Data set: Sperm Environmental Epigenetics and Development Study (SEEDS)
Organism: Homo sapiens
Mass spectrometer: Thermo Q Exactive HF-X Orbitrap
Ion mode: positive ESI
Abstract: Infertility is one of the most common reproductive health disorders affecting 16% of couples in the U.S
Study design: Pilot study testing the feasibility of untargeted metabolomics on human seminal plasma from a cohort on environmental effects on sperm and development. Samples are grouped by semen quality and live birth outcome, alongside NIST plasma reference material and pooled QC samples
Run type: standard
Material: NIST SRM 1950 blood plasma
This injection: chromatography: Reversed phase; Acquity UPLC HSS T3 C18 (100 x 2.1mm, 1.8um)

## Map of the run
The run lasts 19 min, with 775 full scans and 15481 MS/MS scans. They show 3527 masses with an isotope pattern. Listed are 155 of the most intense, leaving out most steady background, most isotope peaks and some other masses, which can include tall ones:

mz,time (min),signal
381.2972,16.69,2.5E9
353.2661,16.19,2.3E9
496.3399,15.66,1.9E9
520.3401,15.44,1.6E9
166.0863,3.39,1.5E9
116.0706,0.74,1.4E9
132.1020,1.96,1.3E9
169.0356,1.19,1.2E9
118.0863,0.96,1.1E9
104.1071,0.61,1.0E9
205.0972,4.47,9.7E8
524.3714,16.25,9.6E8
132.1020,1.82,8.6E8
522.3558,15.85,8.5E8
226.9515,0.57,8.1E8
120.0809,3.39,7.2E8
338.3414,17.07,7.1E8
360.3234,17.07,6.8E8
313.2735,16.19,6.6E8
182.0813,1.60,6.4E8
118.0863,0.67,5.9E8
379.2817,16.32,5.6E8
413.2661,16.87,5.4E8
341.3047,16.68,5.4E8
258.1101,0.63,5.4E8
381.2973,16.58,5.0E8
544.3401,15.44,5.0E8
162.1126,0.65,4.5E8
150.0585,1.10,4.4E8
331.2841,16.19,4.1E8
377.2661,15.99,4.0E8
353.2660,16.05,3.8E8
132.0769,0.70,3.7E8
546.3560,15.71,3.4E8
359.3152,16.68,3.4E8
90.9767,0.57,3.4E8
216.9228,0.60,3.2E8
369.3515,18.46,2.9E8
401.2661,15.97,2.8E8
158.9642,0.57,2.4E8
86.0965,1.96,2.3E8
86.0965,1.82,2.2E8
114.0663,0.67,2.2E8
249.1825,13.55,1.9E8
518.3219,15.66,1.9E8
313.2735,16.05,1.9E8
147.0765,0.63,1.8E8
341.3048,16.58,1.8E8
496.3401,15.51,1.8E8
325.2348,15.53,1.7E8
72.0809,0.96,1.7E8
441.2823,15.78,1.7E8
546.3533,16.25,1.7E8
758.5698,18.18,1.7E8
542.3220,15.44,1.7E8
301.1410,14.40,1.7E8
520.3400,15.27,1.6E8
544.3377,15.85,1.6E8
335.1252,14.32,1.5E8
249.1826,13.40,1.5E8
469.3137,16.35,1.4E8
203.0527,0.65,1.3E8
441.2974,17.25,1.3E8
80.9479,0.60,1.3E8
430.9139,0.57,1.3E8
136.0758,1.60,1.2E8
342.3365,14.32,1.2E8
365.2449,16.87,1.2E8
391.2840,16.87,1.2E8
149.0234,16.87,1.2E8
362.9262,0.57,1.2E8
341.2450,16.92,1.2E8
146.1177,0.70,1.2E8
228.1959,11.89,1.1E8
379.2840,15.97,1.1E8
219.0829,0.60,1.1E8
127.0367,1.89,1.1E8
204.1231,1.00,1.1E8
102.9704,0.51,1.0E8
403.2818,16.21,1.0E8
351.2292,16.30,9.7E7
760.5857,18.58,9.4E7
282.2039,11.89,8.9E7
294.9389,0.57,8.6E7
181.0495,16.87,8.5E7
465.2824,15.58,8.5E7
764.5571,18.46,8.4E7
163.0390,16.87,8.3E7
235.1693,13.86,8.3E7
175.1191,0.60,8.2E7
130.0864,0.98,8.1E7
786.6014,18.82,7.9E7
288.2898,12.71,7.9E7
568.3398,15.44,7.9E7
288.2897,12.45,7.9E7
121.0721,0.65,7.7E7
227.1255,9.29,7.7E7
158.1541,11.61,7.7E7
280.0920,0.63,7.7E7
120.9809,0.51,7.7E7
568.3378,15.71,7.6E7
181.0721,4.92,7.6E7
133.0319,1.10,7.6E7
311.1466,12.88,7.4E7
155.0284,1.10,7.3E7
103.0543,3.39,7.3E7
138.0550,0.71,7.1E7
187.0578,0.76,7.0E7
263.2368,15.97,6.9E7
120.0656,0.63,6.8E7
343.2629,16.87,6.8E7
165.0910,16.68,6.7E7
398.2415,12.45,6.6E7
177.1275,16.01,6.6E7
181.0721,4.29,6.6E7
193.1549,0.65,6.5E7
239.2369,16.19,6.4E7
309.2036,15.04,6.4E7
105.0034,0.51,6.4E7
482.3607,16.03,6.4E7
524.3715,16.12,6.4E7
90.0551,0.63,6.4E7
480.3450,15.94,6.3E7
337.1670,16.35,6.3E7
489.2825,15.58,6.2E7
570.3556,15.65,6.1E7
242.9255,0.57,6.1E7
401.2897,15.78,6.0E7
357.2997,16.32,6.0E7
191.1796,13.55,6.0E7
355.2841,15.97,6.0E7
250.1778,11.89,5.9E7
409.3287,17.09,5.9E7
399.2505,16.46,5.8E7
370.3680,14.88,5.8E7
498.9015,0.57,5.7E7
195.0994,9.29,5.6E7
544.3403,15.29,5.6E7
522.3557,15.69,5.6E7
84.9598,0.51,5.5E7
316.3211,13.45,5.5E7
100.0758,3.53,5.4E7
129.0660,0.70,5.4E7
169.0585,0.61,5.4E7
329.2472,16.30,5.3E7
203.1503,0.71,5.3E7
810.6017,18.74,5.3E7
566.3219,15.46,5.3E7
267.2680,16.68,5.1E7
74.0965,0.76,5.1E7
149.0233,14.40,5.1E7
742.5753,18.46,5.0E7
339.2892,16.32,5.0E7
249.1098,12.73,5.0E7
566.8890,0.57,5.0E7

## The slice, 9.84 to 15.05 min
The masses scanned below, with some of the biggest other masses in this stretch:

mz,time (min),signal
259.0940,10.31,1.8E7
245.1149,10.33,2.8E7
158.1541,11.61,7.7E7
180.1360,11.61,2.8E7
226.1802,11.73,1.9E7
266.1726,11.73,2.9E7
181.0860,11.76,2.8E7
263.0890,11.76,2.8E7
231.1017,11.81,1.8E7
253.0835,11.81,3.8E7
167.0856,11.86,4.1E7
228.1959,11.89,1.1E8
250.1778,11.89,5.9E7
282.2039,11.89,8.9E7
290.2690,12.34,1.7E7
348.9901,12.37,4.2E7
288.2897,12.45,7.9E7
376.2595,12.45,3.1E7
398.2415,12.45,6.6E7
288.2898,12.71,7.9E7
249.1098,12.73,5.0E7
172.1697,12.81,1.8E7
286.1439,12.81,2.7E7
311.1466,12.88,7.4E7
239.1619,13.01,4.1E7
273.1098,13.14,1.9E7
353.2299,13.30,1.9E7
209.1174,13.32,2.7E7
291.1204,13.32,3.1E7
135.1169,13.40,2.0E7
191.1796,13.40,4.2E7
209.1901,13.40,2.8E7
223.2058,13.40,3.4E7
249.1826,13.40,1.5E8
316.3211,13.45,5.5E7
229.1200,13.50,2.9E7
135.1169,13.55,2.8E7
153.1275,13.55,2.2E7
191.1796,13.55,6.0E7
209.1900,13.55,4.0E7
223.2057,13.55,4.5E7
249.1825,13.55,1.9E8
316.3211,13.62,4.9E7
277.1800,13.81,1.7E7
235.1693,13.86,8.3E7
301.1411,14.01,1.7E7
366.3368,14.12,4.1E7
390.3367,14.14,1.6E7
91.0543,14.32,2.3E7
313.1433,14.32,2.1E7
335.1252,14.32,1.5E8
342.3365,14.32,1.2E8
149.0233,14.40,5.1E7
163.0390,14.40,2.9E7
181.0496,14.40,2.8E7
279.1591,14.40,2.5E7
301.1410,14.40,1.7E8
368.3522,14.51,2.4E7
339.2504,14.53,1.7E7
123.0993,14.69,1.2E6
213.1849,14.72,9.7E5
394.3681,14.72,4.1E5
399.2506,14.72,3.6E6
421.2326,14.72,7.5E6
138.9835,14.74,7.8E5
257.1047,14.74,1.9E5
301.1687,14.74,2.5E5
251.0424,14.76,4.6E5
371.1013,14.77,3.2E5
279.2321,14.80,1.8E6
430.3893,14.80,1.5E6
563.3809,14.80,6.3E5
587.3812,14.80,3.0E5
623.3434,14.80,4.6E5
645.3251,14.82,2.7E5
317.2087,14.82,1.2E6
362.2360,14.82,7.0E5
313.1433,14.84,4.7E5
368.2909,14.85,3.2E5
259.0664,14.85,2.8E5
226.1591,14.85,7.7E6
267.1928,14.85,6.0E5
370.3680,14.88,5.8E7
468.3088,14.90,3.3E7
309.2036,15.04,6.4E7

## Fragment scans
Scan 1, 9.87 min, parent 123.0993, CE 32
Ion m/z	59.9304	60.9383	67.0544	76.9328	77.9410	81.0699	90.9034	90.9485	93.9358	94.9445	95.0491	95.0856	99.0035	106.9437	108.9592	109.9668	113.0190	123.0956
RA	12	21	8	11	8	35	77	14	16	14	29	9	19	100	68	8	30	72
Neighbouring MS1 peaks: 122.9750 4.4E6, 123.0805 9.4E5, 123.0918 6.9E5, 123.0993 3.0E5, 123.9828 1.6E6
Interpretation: Unassigned. The spectrum may be mixed.

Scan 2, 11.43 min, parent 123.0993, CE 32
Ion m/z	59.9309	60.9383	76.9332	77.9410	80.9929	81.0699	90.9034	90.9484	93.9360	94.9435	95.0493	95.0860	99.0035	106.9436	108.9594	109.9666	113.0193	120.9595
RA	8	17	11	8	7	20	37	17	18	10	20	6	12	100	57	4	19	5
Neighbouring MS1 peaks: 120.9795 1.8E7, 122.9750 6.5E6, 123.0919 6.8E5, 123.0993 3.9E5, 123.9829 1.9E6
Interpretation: Not annotated. The spectrum may be mixed.

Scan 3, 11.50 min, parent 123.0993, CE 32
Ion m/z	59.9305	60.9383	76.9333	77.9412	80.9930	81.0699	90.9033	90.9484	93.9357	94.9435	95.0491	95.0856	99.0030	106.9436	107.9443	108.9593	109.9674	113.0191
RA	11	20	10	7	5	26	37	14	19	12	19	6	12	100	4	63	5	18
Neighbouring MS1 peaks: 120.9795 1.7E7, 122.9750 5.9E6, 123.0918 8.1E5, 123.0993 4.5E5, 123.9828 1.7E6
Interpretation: No confident match or formula. The spectrum may be mixed.

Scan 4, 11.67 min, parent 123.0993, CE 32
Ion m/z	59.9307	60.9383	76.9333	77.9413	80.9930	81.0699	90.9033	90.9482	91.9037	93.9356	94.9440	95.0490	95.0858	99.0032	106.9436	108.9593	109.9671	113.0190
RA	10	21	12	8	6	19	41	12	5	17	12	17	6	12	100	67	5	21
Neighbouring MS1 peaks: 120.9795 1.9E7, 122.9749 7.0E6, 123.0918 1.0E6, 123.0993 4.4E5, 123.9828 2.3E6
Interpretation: No confident match or formula. The spectrum may be mixed.

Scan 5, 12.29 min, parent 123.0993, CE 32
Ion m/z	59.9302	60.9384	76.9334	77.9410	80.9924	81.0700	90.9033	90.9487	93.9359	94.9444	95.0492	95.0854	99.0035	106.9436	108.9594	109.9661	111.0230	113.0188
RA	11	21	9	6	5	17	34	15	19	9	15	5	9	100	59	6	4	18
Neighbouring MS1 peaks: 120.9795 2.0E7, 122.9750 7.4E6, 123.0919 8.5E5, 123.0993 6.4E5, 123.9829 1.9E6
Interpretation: Not annotated. The spectrum may be mixed.

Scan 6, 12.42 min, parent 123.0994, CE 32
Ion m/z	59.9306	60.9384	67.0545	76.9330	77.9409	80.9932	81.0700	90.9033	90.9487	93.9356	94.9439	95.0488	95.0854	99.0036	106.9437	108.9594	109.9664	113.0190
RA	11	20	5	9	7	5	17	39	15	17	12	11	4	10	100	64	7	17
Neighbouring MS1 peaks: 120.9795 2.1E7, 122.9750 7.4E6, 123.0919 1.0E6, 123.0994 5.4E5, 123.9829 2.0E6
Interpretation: Unknown. The spectrum may be mixed.

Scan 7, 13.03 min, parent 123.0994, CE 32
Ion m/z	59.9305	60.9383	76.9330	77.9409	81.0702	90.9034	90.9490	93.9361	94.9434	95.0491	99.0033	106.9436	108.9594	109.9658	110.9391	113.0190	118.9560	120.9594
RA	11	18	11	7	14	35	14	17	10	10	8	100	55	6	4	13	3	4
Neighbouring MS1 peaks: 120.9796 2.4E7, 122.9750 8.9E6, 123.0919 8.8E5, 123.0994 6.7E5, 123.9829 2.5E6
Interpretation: Not annotated. The spectrum may be mixed.

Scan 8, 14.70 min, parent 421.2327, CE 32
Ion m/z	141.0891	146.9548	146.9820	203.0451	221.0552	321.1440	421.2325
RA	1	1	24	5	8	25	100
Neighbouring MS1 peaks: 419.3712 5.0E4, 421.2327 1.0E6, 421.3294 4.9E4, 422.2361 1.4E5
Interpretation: Ion C18H39NaO7P+, likely [M+Na]+ of C18H39O7P; structure open. Estimated probability 1.00.
Assigned peaks: 141.0891 = C6H14NaO2+ | 146.9820 = C2H5NaO4P+ | 203.0451 = C6H13NaO4P+ | 221.0552 = C6H15NaO5P+ | 321.1440 = C12H27NaO6P+ (loss of C6H12O) | 421.2325 = precursor
Ranked candidates for C18H39O7P [M+Na]+: 0.17 Tri(butoxyethyl)phosphate, CCCCOCCOP(=O)(OCCOCCCC)OCCOCCCC | 0.83 something else

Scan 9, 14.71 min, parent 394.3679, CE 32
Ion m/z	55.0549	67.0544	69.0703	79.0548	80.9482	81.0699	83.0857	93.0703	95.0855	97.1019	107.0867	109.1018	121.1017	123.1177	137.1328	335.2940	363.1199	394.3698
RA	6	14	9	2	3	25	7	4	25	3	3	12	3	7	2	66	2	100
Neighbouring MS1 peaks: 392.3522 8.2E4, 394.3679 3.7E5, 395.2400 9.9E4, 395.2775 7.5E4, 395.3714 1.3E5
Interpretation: The ion is C25H48NO2+. Estimated probability 0.98.
Assigned peaks: 55.0549 = C4H7+ | 67.0544 = C5H7+ | 69.0703 = C5H9+ | 81.0699 = C6H9+ | 83.0857 = C6H11+ | 93.0703 = C7H9+ | 95.0855 = C7H11+ | 97.1019 = C7H13+ | 109.1018 = C8H13+ | 121.1017 = C9H13+ | 123.1177 = C9H15+ | 335.2940 = C22H39O2+ (loss of C3H9N) | 394.3698 = precursor

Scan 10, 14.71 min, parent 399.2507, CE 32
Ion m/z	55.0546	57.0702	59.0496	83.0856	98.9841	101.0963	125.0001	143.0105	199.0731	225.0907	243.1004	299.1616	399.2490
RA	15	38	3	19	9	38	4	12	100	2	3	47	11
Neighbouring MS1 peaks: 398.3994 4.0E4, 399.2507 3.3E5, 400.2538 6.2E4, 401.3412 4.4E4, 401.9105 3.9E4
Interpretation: C18H39O7P, seen as [M+H]+; assigned to Tri(butoxyethyl)phosphate, CCCCOCCOP(=O)(OCCOCCCC)OCCOCCCC. Estimated probability 0.97. Class: Organic phosphoric acids and derivatives.
Assigned peaks: 55.0546 = C4H7+ | 57.0702 = C4H9+ (piece *CCCC) | 83.0856 = C6H11+ | 98.9841 = H4O4P+ | 101.0963 = C6H13O+ (piece *CCOCCCC) | 143.0105 = C2H8O5P+ | 199.0731 = C6H16O5P+ | 299.1616 = C12H28O6P+ (piece *OP(=O)(OCCOCCCC)OCCOCCCC) | 399.2490 = precursor
Ranked candidates for C18H39O7P [M+H]+: 0.97 Tri(butoxyethyl)phosphate, CCCCOCCOP(=O)(OCCOCCCC)OCCOCCCC | 0.03 something else

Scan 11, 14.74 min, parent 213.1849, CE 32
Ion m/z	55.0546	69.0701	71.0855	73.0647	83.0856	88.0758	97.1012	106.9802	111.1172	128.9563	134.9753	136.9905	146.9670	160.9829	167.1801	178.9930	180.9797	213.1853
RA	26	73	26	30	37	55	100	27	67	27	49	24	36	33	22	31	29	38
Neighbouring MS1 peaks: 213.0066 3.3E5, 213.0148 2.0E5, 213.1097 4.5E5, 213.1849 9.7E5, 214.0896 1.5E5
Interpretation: The ion is C13H25O2+. Estimated probability 0.97.
Assigned peaks: 55.0546 = C4H7+ (loss of C9H18O2) | 69.0701 = C5H9+ (loss of C8H16O2) | 71.0855 = C5H11+ (loss of C8H14O2) | 73.0647 = C4H9O+ (loss of C9H16O) | 83.0856 = C6H11+ (loss of C7H14O2) | 97.1012 = C7H13+ (loss of C6H12O2) | 111.1172 = C8H15+ (loss of C5H10O2) | 167.1801 = C12H23+ (loss of CH2O2) | 213.1853 = precursor

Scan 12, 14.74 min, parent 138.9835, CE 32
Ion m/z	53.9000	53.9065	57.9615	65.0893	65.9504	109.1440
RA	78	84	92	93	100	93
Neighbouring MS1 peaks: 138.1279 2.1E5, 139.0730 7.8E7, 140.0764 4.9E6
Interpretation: Likely inorganic or metal-containing ion. Estimated probability 0.65. The spectrum may be mixed.

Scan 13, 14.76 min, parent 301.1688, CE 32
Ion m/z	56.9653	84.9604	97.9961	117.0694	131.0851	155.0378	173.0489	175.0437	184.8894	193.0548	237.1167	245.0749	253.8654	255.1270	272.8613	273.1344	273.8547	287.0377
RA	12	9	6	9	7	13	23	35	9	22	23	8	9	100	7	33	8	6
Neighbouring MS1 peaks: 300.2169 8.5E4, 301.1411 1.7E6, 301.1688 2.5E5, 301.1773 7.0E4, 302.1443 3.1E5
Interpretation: Best ion formula, uncertain: C12H28O6P+. What was isolated is the M+2 isotope of that ion. The spectrum may be mixed.

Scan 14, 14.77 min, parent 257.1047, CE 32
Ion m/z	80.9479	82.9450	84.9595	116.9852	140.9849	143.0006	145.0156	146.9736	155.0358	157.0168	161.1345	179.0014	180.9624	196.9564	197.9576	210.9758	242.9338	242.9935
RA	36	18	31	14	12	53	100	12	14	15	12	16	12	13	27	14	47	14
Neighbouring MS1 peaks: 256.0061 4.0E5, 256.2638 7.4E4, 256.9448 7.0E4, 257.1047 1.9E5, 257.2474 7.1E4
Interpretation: No confident match or formula. The spectrum may be mixed.

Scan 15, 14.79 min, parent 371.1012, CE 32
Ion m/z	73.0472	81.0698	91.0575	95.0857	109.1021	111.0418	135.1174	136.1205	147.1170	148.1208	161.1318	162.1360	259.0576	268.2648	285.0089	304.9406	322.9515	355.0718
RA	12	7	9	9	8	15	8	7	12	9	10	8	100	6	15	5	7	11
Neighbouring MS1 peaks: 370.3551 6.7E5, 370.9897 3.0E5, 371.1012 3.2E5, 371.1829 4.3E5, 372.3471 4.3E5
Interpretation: By mass alone: 147.1170 C11H15+, 135.1174 C10H15+, 95.0857 C7H11+, 81.0698 C6H9+. The spectrum may be mixed.

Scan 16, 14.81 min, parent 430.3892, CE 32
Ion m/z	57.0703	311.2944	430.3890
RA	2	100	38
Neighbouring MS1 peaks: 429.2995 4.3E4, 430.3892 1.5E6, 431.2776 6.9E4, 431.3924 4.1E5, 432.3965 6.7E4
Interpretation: The ion is C25H52NO4+. Estimated probability 0.93. Class: Fatty Acyls.
Assigned peaks: 311.2944 = C20H39O2+ (loss of C5H13NO2) | 430.3890 = precursor

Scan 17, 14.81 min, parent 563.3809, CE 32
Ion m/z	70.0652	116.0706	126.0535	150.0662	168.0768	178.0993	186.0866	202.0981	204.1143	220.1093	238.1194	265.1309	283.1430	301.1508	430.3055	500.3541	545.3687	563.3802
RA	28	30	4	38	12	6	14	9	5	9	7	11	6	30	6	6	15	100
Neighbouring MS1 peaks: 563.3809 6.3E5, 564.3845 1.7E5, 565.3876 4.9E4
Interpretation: The ion is C30H51N4O6+. Estimated probability 0.93.
Assigned peaks: 70.0652 = C4H8N+ | 116.0706 = C5H10NO2+ | 126.0535 = C4H6N4O+• | 150.0662 = C7H8N3O+ | 168.0768 = C7H10N3O2+ | 178.0993 = C11H14O2+• | 186.0866 = C7H12N3O3+ | 202.0981 = C11H12N3O+ | 220.1093 = C13H16O3+• | 238.1194 = C11H16N3O3+ | 265.1309 = C14H19NO4+• | 301.1508 = C12H21N4O5+ | 430.3055 = C25H40N3O3+ (loss of C5H11NO3) | 545.3687 = C30H49N4O5+ (loss of H2O) | 563.3802 = precursor

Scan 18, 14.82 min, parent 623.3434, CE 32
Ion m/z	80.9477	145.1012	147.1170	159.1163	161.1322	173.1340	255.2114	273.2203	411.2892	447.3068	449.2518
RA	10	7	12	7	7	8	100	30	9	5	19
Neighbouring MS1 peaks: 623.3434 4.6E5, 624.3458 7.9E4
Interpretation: Ion C33H51O11+, likely [M+H]+ of C33H50O11; structure open. Estimated probability 0.84.
Assigned peaks: 145.1012 = C11H13+ | 147.1170 = C11H15+ | 159.1163 = C12H15+ | 161.1322 = C12H17+ | 255.2114 = C19H27+ | 411.2892 = C27H39O3+

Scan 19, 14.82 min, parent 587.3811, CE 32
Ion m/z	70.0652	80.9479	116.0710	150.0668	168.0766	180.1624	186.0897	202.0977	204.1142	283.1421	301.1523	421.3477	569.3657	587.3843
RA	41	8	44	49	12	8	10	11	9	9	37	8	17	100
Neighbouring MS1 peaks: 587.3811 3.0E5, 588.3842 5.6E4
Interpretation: By mass alone: 168.0766 C7H10N3O2+, 116.0710 C5H10NO2+, 70.0652 C4H8N+. Possible markers: 70.0652 (proline immonium). Candidate ion formulas, none certain: C32H51N4O6+ 0.12.

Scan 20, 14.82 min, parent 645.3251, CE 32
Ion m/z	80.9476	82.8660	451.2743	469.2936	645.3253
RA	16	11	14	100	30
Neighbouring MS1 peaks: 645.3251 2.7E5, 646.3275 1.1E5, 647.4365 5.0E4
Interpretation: Best ion formula, uncertain: C33H50NaO11+. Estimated probability 0.54.
Assigned peaks: 469.2936 = C27H42NaO5+ (loss of C6H8O6) | 645.3253 = precursor

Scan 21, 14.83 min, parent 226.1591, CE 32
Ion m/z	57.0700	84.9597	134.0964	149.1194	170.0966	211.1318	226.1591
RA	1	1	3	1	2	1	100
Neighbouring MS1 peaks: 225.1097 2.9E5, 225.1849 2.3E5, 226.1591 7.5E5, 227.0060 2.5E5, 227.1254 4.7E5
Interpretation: The ion is C16H20N+. Estimated probability 1.00.
Assigned peaks: 57.0700 = C4H9+ (loss of C12H11N) | 134.0964 = C9H12N+ (loss of C7H8) | 149.1194 = C10H15N+• | 170.0966 = C12H12N+ (loss of C4H8) | 226.1591 = precursor

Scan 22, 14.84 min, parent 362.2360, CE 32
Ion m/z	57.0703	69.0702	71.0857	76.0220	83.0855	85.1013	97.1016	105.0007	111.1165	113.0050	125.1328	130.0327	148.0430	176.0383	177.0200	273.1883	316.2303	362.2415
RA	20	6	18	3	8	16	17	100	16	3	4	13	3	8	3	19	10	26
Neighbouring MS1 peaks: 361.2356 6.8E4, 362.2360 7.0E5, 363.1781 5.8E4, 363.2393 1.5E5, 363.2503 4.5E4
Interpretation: Ion C18H36NO4S+, likely [M+H]+ of C18H35NO4S; structure open. Estimated probability 0.96.
Assigned peaks: 57.0703 = C4H9+ | 69.0702 = C5H9+ | 71.0857 = C5H11+ | 83.0855 = C6H11+ | 85.1013 = C6H13+ | 97.1016 = C7H13+ | 105.0007 = C3H5O2S+ | 111.1165 = C8H15+ | 130.0327 = C5H8NOS+ | 176.0383 = C6H10NO3S+ (loss of C12H26O) | 273.1883 = C15H29O2S+ (loss of C3H7NO2) | 316.2303 = C17H34NO2S+ (loss of CH2O2)
Ranked candidates for C18H35NO4S [M+H]+: 0.22 CCCCCCCCCCCCOC(=O)CCSCC(N)C(=O)O (in silico) | 0.78 something else

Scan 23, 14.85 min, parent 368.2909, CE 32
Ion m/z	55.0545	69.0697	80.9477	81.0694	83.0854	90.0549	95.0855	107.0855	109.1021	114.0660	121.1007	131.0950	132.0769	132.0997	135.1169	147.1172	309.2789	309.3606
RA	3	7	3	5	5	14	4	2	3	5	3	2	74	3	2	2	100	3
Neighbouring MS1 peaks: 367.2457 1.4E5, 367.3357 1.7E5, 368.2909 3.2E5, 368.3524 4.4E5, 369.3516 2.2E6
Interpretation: Candidate ion formulas, none certain: C20H38N3O3+ 0.68. The first would be C20H37N3O3 as [M+H]+. Under C20H38N3O3+: fragment formulas: 132.0769 C4H10N3O2+, 114.0660 C4H8N3O+, 90.0549 C3H8NO2+, 83.0854 C6H11+, 81.0694 C6H9+, 69.0697 C5H9+. The spectrum may be mixed.

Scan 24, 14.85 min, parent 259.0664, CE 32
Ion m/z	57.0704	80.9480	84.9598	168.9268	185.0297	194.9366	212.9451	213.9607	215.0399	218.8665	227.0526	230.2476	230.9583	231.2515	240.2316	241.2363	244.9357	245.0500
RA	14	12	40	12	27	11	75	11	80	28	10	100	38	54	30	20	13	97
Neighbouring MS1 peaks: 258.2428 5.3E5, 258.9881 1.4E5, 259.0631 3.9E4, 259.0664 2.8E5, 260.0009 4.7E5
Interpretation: By mass alone: 57.0704 C4H9+. The spectrum may be mixed.

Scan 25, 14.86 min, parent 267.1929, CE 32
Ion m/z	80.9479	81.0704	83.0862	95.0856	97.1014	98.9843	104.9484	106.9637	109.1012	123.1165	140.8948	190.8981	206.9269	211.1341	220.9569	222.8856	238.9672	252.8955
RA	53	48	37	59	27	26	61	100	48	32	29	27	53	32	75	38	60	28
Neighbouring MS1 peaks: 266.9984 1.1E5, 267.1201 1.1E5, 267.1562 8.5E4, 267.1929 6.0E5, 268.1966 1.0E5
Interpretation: By mass alone: 97.1014 C7H13+, 83.0862 C6H11+.

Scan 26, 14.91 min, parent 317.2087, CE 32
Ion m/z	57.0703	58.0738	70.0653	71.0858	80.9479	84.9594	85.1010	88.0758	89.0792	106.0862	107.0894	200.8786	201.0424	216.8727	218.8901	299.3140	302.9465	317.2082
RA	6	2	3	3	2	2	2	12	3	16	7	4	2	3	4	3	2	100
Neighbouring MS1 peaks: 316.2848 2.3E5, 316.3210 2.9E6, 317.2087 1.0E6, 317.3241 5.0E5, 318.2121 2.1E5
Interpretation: By mass alone: 106.0862 C4H12NO2+, 88.0758 C4H10NO+, 85.1010 C6H13+, 71.0858 C5H11+, 70.0653 C4H8N+, 57.0703 C4H9+. Possible markers: 70.0653 (proline immonium).

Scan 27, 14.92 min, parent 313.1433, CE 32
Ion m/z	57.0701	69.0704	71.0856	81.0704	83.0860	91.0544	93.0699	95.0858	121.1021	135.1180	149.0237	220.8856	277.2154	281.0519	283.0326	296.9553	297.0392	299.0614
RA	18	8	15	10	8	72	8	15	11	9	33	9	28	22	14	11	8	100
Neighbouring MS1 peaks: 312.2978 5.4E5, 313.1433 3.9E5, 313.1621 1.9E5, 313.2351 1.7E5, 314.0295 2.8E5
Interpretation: By mass alone: 95.0858 C7H11+, 93.0699 C7H9+, 91.0544 C7H7+, 83.0860 C6H11+, 81.0704 C6H9+, 71.0856 C5H11+, 69.0704 C5H9+, 57.0701 C4H9+. Possible markers: 91.0544 (benzyl or tropylium). The spectrum may be mixed.

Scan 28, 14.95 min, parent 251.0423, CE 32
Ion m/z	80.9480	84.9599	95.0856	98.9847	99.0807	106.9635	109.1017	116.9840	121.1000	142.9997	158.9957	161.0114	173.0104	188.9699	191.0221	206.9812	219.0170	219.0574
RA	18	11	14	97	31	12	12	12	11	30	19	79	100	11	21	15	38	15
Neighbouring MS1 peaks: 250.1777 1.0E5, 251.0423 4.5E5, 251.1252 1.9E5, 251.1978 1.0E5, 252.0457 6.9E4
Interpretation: Likely metal adduct ion. Estimated probability 0.53. The spectrum may be mixed.

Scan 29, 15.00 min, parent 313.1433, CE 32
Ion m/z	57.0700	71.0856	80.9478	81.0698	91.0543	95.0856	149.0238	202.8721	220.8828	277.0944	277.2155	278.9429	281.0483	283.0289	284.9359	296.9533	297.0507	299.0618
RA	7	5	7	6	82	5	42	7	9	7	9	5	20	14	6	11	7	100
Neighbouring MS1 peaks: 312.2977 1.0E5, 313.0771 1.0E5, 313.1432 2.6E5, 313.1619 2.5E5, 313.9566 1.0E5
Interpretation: By mass alone: 95.0856 C7H11+, 91.0543 C7H7+, 81.0698 C6H9+, 71.0856 C5H11+, 57.0700 C4H9+. Possible markers: 91.0543 (benzyl or tropylium). The spectrum may be mixed.

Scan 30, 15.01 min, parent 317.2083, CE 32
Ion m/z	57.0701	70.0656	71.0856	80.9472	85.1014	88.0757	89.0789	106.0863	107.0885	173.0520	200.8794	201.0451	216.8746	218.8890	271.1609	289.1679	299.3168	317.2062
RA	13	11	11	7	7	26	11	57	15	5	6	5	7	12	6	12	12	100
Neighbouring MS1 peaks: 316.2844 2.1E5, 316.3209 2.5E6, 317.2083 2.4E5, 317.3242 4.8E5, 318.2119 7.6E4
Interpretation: By mass alone: 106.0863 C4H12NO2+, 88.0757 C4H10NO+, 85.1014 C6H13+, 71.0856 C5H11+, 70.0656 C4H8N+, 57.0701 C4H9+. Possible markers: 70.0656 (proline immonium). The spectrum may be mixed.

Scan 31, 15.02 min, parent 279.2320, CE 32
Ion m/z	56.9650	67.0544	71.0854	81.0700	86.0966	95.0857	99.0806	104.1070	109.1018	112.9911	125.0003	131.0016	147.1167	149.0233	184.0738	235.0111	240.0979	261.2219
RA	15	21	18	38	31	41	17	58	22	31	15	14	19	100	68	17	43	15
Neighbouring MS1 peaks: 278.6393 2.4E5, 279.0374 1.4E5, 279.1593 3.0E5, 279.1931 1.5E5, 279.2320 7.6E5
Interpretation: By mass alone: 147.1167 C11H15+, 109.1018 C8H13+, 99.0806 C6H11O+, 95.0857 C7H11+, 86.0966 C5H12N+, 81.0700 C6H9+, 71.0854 C5H11+, 67.0544 C5H7+. The spectrum may be mixed.

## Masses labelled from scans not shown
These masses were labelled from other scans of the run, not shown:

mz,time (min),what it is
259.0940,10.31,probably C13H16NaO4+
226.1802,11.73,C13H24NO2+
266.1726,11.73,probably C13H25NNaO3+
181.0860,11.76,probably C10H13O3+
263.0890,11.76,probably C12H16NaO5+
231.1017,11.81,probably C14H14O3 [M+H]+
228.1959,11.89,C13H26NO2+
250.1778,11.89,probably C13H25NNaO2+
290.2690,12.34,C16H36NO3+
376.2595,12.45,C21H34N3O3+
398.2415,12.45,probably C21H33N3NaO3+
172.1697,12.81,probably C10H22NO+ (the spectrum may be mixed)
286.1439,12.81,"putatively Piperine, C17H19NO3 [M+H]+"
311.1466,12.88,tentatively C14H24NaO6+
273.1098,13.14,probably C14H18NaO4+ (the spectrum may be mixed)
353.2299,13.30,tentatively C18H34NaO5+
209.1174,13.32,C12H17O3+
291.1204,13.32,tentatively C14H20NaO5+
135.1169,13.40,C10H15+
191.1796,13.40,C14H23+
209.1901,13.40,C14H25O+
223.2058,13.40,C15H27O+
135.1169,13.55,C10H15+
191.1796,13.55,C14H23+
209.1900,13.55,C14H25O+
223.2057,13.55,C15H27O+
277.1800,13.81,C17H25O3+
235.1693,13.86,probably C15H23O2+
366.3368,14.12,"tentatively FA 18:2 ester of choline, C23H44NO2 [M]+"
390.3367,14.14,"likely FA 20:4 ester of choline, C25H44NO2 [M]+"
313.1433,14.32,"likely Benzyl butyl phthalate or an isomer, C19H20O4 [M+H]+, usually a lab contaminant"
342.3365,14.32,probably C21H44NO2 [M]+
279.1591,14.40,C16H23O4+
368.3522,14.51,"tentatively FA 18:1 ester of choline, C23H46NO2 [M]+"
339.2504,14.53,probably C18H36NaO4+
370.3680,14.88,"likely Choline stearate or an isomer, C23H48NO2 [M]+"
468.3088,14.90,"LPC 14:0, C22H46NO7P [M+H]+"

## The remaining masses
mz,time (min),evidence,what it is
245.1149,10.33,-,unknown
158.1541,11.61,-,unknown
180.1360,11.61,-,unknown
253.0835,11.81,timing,probably [M+Na]+ of the molecule that gives 231.1017 (C14H14O3)
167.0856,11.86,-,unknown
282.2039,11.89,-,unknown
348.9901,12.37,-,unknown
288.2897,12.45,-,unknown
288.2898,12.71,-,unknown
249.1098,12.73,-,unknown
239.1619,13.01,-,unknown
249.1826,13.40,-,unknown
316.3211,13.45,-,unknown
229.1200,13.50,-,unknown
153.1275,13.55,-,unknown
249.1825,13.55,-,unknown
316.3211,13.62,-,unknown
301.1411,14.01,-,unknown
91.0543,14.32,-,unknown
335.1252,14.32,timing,"probably [M+Na]+ of the molecule that gives 313.1433 (likely Benzyl butyl phthalate or an isomer), usually a lab contaminant"
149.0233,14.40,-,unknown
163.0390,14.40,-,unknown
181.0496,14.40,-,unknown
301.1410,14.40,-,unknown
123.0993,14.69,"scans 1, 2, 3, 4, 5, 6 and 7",unknown
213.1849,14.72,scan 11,C13H25O2+
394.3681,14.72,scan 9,C25H48NO2+
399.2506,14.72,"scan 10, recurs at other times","Tri(butoxyethyl)phosphate, C18H39O7P [M+H]+, usually a lab contaminant (perhaps background, or a peak's tail)"
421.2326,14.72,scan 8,probably C18H39O7P [M+Na]+
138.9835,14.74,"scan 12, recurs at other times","probably an inorganic or metal-containing ion (perhaps background, or a peak's tail)"
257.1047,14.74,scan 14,unknown
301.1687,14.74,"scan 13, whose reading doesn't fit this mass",unknown
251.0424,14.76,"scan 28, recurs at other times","probably a metal adduct ion (perhaps background, or a peak's tail)"
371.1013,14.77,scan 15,unknown
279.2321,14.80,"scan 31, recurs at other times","unknown (perhaps background, or a peak's tail)"
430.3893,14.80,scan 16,C25H52NO4+
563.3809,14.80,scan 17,C30H51N4O6+
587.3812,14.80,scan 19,unknown
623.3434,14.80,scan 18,probably C33H50O11 [M+H]+
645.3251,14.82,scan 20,tentatively C33H50NaO11+
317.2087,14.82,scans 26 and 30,unknown
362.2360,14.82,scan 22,probably C18H35NO4S [M+H]+
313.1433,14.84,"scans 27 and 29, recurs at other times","unknown (perhaps background, or a peak's tail)"
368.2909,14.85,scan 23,unknown
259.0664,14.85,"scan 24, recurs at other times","unknown (perhaps background, or a peak's tail)"
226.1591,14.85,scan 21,C16H20N+
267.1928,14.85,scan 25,unknown
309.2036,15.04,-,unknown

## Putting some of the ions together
- At 11.81 min, 2 masses probably come from one molecule, C14H14O3: 231.1017 [M+H]+ and 253.0835 [M+Na]+.
- At 14.32 min, 2 masses probably come from one molecule, likely Benzyl butyl phthalate or an isomer (C19H20O4), usually a lab contaminant: 313.1433 [M+H]+ and 335.1252 [M+Na]+.